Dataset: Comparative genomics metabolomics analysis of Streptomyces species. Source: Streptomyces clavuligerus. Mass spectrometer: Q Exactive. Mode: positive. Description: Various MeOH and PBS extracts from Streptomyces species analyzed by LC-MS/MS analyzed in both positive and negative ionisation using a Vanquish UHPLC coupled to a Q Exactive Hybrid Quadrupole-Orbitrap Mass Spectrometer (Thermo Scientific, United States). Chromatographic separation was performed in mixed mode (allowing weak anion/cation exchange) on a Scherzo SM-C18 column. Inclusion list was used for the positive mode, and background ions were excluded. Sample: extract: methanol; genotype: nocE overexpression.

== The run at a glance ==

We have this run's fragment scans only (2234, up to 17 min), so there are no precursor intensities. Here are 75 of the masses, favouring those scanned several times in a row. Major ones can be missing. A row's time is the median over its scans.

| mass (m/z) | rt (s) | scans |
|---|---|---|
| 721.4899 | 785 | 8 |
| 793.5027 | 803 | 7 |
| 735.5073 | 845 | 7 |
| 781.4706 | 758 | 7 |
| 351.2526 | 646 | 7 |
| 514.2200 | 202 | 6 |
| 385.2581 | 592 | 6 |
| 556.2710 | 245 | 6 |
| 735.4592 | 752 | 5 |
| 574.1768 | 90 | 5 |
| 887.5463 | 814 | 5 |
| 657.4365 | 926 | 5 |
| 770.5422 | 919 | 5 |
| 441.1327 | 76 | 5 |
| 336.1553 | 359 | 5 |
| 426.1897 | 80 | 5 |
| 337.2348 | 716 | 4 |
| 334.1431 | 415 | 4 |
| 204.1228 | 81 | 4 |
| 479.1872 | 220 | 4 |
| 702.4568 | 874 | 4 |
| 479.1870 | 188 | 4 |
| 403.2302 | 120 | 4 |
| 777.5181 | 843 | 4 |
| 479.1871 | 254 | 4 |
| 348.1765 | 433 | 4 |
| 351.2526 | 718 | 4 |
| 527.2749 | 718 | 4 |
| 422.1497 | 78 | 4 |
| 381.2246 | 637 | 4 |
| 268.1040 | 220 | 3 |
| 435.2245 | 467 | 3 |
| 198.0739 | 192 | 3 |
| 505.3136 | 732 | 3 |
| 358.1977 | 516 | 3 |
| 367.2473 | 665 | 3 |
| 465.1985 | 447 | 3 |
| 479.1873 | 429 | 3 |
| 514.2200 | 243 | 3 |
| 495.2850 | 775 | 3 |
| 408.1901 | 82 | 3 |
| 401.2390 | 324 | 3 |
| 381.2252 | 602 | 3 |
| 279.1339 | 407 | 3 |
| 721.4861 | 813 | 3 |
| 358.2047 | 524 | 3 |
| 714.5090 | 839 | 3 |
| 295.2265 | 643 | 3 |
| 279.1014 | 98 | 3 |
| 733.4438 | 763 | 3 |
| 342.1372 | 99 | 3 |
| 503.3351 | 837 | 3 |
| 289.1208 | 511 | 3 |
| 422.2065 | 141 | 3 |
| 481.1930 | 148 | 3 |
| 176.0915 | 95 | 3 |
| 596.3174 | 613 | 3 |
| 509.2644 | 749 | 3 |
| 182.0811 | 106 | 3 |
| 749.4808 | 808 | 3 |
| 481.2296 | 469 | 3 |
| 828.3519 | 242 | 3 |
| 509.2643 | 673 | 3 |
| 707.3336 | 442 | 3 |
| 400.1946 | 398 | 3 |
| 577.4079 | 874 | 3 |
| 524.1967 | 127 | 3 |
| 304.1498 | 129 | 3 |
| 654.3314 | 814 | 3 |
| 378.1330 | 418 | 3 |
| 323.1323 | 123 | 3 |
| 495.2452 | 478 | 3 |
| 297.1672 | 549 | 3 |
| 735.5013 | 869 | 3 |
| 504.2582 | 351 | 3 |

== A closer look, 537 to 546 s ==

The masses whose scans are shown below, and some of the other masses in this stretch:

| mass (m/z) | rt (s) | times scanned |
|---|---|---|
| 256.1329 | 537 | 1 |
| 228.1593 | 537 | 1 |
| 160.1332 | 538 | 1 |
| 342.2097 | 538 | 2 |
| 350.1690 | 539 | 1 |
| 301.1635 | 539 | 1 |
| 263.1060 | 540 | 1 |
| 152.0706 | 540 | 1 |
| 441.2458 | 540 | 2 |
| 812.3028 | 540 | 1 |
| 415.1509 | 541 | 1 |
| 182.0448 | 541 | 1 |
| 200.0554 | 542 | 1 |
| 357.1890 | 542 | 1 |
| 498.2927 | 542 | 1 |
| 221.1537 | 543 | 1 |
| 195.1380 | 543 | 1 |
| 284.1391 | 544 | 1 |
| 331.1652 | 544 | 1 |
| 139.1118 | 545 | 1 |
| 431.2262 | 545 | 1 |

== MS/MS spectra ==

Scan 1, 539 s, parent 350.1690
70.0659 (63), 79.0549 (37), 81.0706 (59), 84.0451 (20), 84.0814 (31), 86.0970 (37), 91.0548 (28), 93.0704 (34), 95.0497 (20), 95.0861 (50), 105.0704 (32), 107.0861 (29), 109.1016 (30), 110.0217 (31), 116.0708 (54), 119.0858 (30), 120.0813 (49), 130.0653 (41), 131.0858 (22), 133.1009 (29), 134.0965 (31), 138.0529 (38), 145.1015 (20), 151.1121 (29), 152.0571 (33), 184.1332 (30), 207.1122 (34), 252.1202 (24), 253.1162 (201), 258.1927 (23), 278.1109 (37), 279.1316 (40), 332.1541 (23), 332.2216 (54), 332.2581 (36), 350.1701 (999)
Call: Small ions: 151.1121 C10H15O+, 145.1015 C11H13+, 134.0965 C9H12N+, 133.1009 C10H13+, 131.0858 C10H11+, 130.0653 C9H8N+, 120.0813 C8H10N+, 119.0858 C9H11+, 116.0708 C5H10NO2+, 109.1016 C8H13+, 107.0861 C8H11+, 105.0704 C8H9+, 95.0861 C7H11+, 95.0497 C6H7O+, 93.0704 C7H9+, 91.0548 C7H7+, 86.0970 C5H12N+, 84.0814 C5H10N+, 84.0451 C4H6NO+, 81.0706 C6H9+, 79.0549 C6H7+, 70.0659 C4H8N+. Possible markers: 130.0653 (indole methylene), 120.0813 (phenylalanine immonium), 86.0970 (leucine or isoleucine immonium).

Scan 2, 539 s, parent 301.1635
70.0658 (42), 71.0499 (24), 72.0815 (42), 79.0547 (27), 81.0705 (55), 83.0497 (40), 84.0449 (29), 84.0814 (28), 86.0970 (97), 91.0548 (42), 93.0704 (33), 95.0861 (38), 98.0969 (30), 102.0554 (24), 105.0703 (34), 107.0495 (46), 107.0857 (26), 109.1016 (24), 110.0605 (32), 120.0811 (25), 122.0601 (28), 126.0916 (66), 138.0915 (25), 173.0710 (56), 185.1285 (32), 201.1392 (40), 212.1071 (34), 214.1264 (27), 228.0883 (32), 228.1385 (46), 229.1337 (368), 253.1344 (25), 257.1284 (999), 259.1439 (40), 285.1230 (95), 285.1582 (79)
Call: Small ions: 126.0916 C7H12NO+, 86.0970 C5H12N+, 81.0705 C6H9+.

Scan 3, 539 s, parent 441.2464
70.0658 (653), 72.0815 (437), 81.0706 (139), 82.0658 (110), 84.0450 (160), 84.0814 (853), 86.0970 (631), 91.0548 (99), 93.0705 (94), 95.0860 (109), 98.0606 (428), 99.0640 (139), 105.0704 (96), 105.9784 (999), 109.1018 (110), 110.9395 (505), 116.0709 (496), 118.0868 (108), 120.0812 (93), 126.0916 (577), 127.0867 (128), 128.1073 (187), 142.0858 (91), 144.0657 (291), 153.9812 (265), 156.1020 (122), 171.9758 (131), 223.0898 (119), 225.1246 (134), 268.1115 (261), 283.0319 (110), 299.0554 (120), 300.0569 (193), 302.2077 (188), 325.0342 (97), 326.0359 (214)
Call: Small ions: 156.1020 C8H14NO2+, 144.0657 C6H10NO3+, 128.1073 C7H14NO+, 127.0867 C6H11N2O+, 126.0916 C7H12NO+, 120.0812 C8H10N+, 118.0868 C5H12NO2+, 116.0709 C5H10NO2+, 109.1018 C8H13+, 105.0704 C8H9+, 98.0606 C5H8NO+, 95.0860 C7H11+, 93.0705 C7H9+, 91.0548 C7H7+, 86.0970 C5H12N+, 84.0814 C5H10N+, 84.0450 C4H6NO+, 82.0658 C5H8N+, 81.0706 C6H9+, 72.0815 C4H10N+, 70.0658 C4H8N+. Possible markers: 86.0970 (leucine or isoleucine immonium), 84.0814 (lysine or pipecolate immonium), 84.0450 (glutamate or glutamine fragment).

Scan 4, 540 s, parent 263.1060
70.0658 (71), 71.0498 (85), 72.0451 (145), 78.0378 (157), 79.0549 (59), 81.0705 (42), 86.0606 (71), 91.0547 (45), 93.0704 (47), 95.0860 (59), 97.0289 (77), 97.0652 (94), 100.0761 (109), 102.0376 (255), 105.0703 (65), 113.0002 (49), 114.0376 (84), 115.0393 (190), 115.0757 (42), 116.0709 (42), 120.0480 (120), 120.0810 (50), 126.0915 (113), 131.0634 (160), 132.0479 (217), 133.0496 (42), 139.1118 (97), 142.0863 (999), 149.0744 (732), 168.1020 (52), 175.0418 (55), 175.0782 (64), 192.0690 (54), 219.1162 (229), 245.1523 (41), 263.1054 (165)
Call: Losses from the precursor: CO2 to 219.1162, C5H8O4 to 131.0634. Formula candidates: C10H19N2O4S+, score 0.88. The first would be C10H18N2O4S as [M+H]+. Assuming C10H19N2O4S+: fragment formulas: 219.1162 C9H19N2O2S+, 192.0690 C7H14NO3S+, 175.0782 C8H15O2S+, 175.0418 C7H11O3S+, 168.1020 C9H14NO2+, 149.0744 C5H13N2OS+, 142.0863 C7H12NO2+, 139.1118 C9H15O+, 132.0479 C5H10NOS+, 131.0634 C5H11N2S+, 126.0915 C7H12NO+, 120.0810 C8H10N+, 120.0480 C4H10NOS+, 116.0709 C5H10NO2+, 115.0757 C6H11O2+, 115.0393 C5H7O3+, 114.0376 C5H8NS+, 105.0703 C8H9+, 102.0376 C4H8NS+, 100.0761 C5H10NO+, 97.0652 C6H9O+, 97.0289 C5H5O2+, 95.0860 C7H11+, 93.0704 C7H9+, 91.0547 C7H7+, 86.0606 C4H8NO+, 81.0705 C6H9+, 79.0549 C6H7+, 78.0378 C2H8NS+, 72.0451 C3H6NO+, 71.0498 C4H7O+, 70.0658 C4H8N+.

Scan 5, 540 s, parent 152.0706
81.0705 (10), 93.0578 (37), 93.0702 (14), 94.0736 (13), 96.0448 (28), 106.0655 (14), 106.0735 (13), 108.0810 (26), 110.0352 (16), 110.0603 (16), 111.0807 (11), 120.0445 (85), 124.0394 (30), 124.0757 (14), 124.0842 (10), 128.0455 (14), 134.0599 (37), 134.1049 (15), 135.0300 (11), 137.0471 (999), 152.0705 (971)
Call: Ion formula C8H10NO2+; adduct and structure open. Likely class: Benzene and substituted derivatives.
Peak assignments:
- 152.0705 C8H10NO2+ (precursor)
- 137.0471 C7H7NO2+•
- 120.0445 C7H6NO+ loss of CH4O

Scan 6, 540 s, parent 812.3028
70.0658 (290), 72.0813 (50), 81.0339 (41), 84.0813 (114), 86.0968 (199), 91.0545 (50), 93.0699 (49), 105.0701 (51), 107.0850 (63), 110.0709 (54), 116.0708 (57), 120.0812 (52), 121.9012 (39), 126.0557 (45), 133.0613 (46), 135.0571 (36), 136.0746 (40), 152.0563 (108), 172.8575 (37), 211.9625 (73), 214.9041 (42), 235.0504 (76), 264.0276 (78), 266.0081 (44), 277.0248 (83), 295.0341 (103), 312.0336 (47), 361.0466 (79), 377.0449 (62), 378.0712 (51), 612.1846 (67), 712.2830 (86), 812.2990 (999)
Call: Small ions: 126.0557 C6H8NO2+, 120.0812 C8H10N+, 116.0708 C5H10NO2+, 110.0709 C5H8N3+, 105.0701 C8H9+, 93.0699 C7H9+, 91.0545 C7H7+, 86.0968 C5H12N+, 84.0813 C5H10N+, 81.0339 C5H5O+, 72.0813 C4H10N+, 70.0658 C4H8N+. Possible markers: 120.0812 (phenylalanine immonium), 110.0709 (histidine immonium), 91.0545 (benzyl or tropylium).

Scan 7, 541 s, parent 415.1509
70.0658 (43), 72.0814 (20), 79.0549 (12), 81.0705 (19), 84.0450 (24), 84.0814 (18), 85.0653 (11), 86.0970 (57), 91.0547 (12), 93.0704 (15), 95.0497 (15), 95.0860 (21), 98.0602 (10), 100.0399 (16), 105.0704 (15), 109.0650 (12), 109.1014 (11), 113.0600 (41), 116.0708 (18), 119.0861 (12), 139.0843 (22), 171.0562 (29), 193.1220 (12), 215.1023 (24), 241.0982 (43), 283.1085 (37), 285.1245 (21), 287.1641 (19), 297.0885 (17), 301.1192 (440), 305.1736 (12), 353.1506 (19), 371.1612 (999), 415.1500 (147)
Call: Ion formula probably C21H23N2O7+. This scan alone may not settle the call.
Peak assignments:
- 415.1500 C21H23N2O7+ (precursor)
- 371.1612 C20H23N2O5+ loss of CO2
- 301.1192 C16H17N2O4+
- 241.0982 C14H13N2O2+
- 113.0600 C6H9O2+
- 86.0970 C5H12N+
- 70.0658 C4H8N+

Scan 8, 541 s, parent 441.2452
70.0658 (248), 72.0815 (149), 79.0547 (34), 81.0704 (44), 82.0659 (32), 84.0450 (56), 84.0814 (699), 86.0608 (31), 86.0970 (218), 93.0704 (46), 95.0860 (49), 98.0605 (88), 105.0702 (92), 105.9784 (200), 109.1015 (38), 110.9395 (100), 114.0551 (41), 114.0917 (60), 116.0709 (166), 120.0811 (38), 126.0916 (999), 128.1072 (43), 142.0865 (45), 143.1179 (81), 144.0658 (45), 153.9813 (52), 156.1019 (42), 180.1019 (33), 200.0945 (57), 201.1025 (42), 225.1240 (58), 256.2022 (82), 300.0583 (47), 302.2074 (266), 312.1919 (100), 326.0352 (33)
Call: Small ions: 143.1179 C7H15N2O+, 126.0916 C7H12NO+, 116.0709 C5H10NO2+, 114.0917 C6H12NO+, 105.0702 C8H9+, 98.0605 C5H8NO+, 86.0970 C5H12N+, 84.0814 C5H10N+, 84.0450 C4H6NO+, 72.0815 C4H10N+, 70.0658 C4H8N+. Possible markers: 86.0970 (leucine or isoleucine immonium), 84.0814 (lysine or pipecolate immonium), 70.0658 (proline immonium). Formula candidates: C19H33N6O6+, score 0.14.

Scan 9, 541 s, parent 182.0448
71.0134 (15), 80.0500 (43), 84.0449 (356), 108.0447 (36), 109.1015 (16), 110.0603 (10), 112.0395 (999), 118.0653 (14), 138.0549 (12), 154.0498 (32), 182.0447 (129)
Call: Ion formula C8H8NO4+; adduct and structure open.
Peak assignments:
- 182.0447 C8H8NO4+ (precursor)
- 112.0395 C5H6NO2+ loss of C3H2O2
- 84.0449 C4H6NO+ loss of C4H2O3
- 80.0500 C5H6N+

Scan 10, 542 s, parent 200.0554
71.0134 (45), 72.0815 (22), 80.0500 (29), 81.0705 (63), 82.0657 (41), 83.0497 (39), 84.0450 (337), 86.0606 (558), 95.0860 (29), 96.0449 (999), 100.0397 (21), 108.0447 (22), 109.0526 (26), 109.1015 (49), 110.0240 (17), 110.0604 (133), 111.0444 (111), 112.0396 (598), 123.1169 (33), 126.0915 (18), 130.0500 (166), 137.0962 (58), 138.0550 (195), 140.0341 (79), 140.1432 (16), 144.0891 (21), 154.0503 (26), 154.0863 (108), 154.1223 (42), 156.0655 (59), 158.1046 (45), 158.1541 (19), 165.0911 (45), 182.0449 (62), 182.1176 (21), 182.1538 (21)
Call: [M+H]+ of C8H9NO5; a weak lead is Clavulanic acid, O=C(O)C1C(=CCO)OC2CC(=O)N21 or something close to it.
Candidates for C8H9NO5 [M+H]+, with the chance of each:
- Clavulanic acid, O=C(O)C1C(=CCO)OC2CC(=O)N21 0.45
- 2-(prop-2-ynoylamino)pentanedioic acid, C#CC(=O)NC(CCC(=O)O)C(=O)O 0.25
- not listed 0.30
Peak assignments:
- 182.0449 C8H8NO4+ loss of H2O
- 156.0655 C7H10NO3+ loss of CO2
- 140.0341 C6H6NO3+ loss of C2H4O2
- 138.0550 C7H8NO2+ loss of CH2O3
- 130.0500 C5H8NO3+ loss of C3H2O2
- 112.0396 C5H6NO2+ loss of C3H4O3
- 111.0444 C6H7O2+ loss of C2H3NO3
- 110.0604 C6H8NO+ loss of C2H2O4
- 96.0449 C5H6NO+
- 86.0606 C4H8NO+
- 84.0450 C4H6NO+
- 82.0657 C5H8N+
- 81.0705 C6H9+
- 71.0134 C3H3O2+

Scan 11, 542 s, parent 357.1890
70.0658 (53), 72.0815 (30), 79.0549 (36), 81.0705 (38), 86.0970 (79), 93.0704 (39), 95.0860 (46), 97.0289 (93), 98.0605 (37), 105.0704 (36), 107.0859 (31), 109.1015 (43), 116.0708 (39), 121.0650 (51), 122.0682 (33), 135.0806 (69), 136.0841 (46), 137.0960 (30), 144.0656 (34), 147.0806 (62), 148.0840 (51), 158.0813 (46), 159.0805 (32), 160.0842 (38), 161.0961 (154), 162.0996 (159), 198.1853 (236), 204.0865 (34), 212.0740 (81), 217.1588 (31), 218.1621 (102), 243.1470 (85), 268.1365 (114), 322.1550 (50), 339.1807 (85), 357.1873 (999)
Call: Small ions: 158.0813 C7H12NO3+, 144.0656 C6H10NO3+, 137.0960 C9H13O+, 135.0806 C9H11O+, 121.0650 C8H9O+, 116.0708 C5H10NO2+, 109.1015 C8H13+, 107.0859 C8H11+, 105.0704 C8H9+, 98.0605 C5H8NO+, 97.0289 C5H5O2+, 95.0860 C7H11+, 93.0704 C7H9+, 86.0970 C5H12N+, 81.0705 C6H9+, 79.0549 C6H7+, 72.0815 C4H10N+, 70.0658 C4H8N+. Possible markers: 86.0970 (leucine or isoleucine immonium), 70.0658 (proline immonium).

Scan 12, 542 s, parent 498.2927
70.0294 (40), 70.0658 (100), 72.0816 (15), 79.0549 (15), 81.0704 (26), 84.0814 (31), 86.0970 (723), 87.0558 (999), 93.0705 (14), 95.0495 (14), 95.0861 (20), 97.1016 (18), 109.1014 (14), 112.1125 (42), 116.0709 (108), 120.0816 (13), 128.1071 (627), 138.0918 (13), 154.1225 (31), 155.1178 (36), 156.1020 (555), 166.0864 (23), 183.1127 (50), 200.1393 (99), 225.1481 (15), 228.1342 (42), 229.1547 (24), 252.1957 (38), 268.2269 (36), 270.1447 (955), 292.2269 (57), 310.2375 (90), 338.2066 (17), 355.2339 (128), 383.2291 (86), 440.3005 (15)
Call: C23H40N5O7+; most likely C23H39N5O7 as [M+H]+. No structure assigned.
Peak assignments:
- 383.2291 C18H31N4O5+
- 355.2339 C17H31N4O4+
- 310.2375 C18H32NO3+
- 292.2269 C18H30NO2+
- 270.1447 C12H20N3O4+
- 228.1342 C10H18N3O3+
- 200.1393 C9H18N3O2+
- 183.1127 C9H15N2O2+
- 156.1020 C8H14NO2+
- 128.1071 C7H14NO+
- 116.0709 C5H10NO2+
- 112.1125 C7H14N+
- 87.0558 C3H7N2O+
- 86.0970 C5H12N+
- 70.0658 C4H8N+
- 70.0294 C3H4NO+

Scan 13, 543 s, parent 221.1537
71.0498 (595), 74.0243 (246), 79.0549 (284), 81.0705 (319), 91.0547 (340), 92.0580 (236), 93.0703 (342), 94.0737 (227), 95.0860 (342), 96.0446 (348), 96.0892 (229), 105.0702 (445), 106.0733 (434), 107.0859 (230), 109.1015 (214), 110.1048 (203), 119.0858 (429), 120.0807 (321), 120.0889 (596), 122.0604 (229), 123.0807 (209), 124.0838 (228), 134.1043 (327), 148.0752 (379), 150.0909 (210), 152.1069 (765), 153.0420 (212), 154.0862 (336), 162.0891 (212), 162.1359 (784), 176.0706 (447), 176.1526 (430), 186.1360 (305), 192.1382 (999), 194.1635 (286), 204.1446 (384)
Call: Small ions: 152.1069 C9H14NO+, 123.0807 C8H11O+, 119.0858 C9H11+, 109.1015 C8H13+, 107.0859 C8H11+, 105.0702 C8H9+, 95.0860 C7H11+, 93.0703 C7H9+, 91.0547 C7H7+, 81.0705 C6H9+, 79.0549 C6H7+, 71.0498 C4H7O+. Possible markers: 91.0547 (benzyl or tropylium).

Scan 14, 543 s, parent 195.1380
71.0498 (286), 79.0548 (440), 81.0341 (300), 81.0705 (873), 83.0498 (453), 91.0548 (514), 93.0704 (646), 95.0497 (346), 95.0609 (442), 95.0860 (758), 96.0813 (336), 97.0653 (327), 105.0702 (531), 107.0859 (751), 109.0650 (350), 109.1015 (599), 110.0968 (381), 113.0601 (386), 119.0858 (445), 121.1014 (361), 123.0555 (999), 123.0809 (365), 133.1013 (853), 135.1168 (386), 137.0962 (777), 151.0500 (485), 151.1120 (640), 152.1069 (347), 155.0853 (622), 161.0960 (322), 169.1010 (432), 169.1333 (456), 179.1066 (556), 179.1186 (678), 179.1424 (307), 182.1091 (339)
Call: C12H19O2+; most likely C12H18O2 as [M+H]+. No structure assigned.
Candidates for C12H18O2 [M+H]+, with the chance of each:
- C=C(C)C1CC=C(C)C(OC(C)=O)C1 0.40
- Myrtenyl acetate, CC(=O)OCC1=CCC2CC1C2(C)C 0.05
- [(2E,7Z)-deca-2,7,9-trienyl] acetate, C=CC=CCCCC=CCOC(C)=O 0.04
- not listed 0.51
Peak assignments:
- 179.1066 C11H15O2+ loss of CH4
- 161.0960 C11H13O+
- 151.1120 C10H15O+ loss of C2H4O
- 137.0962 C9H13O+ loss of C3H6O
- 135.1168 C10H15+ loss of C2H4O2
- 133.1013 C10H13+ loss of C2H6O2
- 123.0809 C8H11O+ loss of C4H8O
- 121.1014 C9H13+ loss of C3H6O2
- 119.0858 C9H11+ loss of C3H8O2
- 113.0601 C6H9O2+ loss of C6H10
- 109.1015 C8H13+ loss of C4H6O2
- 109.0650 C7H9O+ loss of C5H10O
- 107.0859 C8H11+ loss of C4H8O2
- 105.0702 C8H9+ loss of C4H10O2
- 97.0653 C6H9O+ loss of C6H10O
- 95.0860 C7H11+
- 95.0497 C6H7O+
- 93.0704 C7H9+
- 91.0548 C7H7+
- 83.0498 C5H7O+
- 81.0705 C6H9+
- 81.0341 C5H5O+
- 79.0548 C6H7+
- 71.0498 C4H7O+

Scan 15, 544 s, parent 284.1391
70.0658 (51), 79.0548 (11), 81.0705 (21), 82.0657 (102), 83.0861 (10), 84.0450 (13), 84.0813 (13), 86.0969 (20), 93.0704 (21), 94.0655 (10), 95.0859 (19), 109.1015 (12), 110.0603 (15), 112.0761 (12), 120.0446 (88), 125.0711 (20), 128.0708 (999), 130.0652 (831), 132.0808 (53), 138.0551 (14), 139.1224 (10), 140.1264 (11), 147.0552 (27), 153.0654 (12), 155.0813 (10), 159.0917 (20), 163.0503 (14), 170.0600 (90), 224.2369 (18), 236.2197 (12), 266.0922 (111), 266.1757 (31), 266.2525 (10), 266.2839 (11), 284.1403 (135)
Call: Likely cyclo(L-Trp-L-Pro), O=C1NC(Cc2c[nH]c3ccccc23)C(=O)N2CCCC12 or a close isomer (C16H17N3O2, [M+H]+). This scan alone may not settle the call.
Peak assignments:
- 284.1403 C16H18N3O2+ (precursor)
- 170.0600 C11H8NO+
- 132.0808 C9H10N+
- 130.0652 C9H8N+
- 128.0708 C6H10NO2+
- 120.0446 C7H6NO+
- 82.0657 C5H8N+
- 70.0658 C4H8N+

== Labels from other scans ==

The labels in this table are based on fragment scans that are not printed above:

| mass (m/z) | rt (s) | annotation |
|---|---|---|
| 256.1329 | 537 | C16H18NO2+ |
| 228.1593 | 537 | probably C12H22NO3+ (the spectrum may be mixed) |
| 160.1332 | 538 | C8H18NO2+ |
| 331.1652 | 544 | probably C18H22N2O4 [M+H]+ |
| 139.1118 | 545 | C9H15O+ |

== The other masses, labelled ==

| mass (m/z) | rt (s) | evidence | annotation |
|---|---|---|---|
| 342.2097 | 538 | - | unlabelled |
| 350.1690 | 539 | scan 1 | unlabelled |
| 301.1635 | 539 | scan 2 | unlabelled |
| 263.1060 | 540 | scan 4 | unlabelled |
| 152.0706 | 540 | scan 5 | C8H10NO2+ |
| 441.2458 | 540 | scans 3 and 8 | unlabelled |
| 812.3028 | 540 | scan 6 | unlabelled |
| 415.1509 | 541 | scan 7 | tentatively C21H23N2O7+ |
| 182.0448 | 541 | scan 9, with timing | probably [M+H-H2O]+ of the molecule that gives 200.0554 (tentatively Clavulanic acid or an isomer) |
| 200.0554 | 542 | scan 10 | tentatively Clavulanic acid or an isomer, C8H9NO5 [M+H]+ |
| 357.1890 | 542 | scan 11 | unlabelled |
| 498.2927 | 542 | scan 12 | probably C23H39N5O7 [M+H]+ |
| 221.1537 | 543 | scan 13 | unlabelled |
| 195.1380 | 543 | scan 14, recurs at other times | probably C12H18O2 [M+H]+ (perhaps background, or a peak's tail) |
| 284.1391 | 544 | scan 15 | likely cyclo(L-Trp-L-Pro) or an isomer, C16H17N3O2 [M+H]+ |
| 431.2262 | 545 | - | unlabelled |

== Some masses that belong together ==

- At 542 s, 2 masses probably come from one molecule, tentatively Clavulanic acid or an isomer (C8H9NO5): 200.0554 [M+H]+ and 182.0448 [M+H-H2O]+.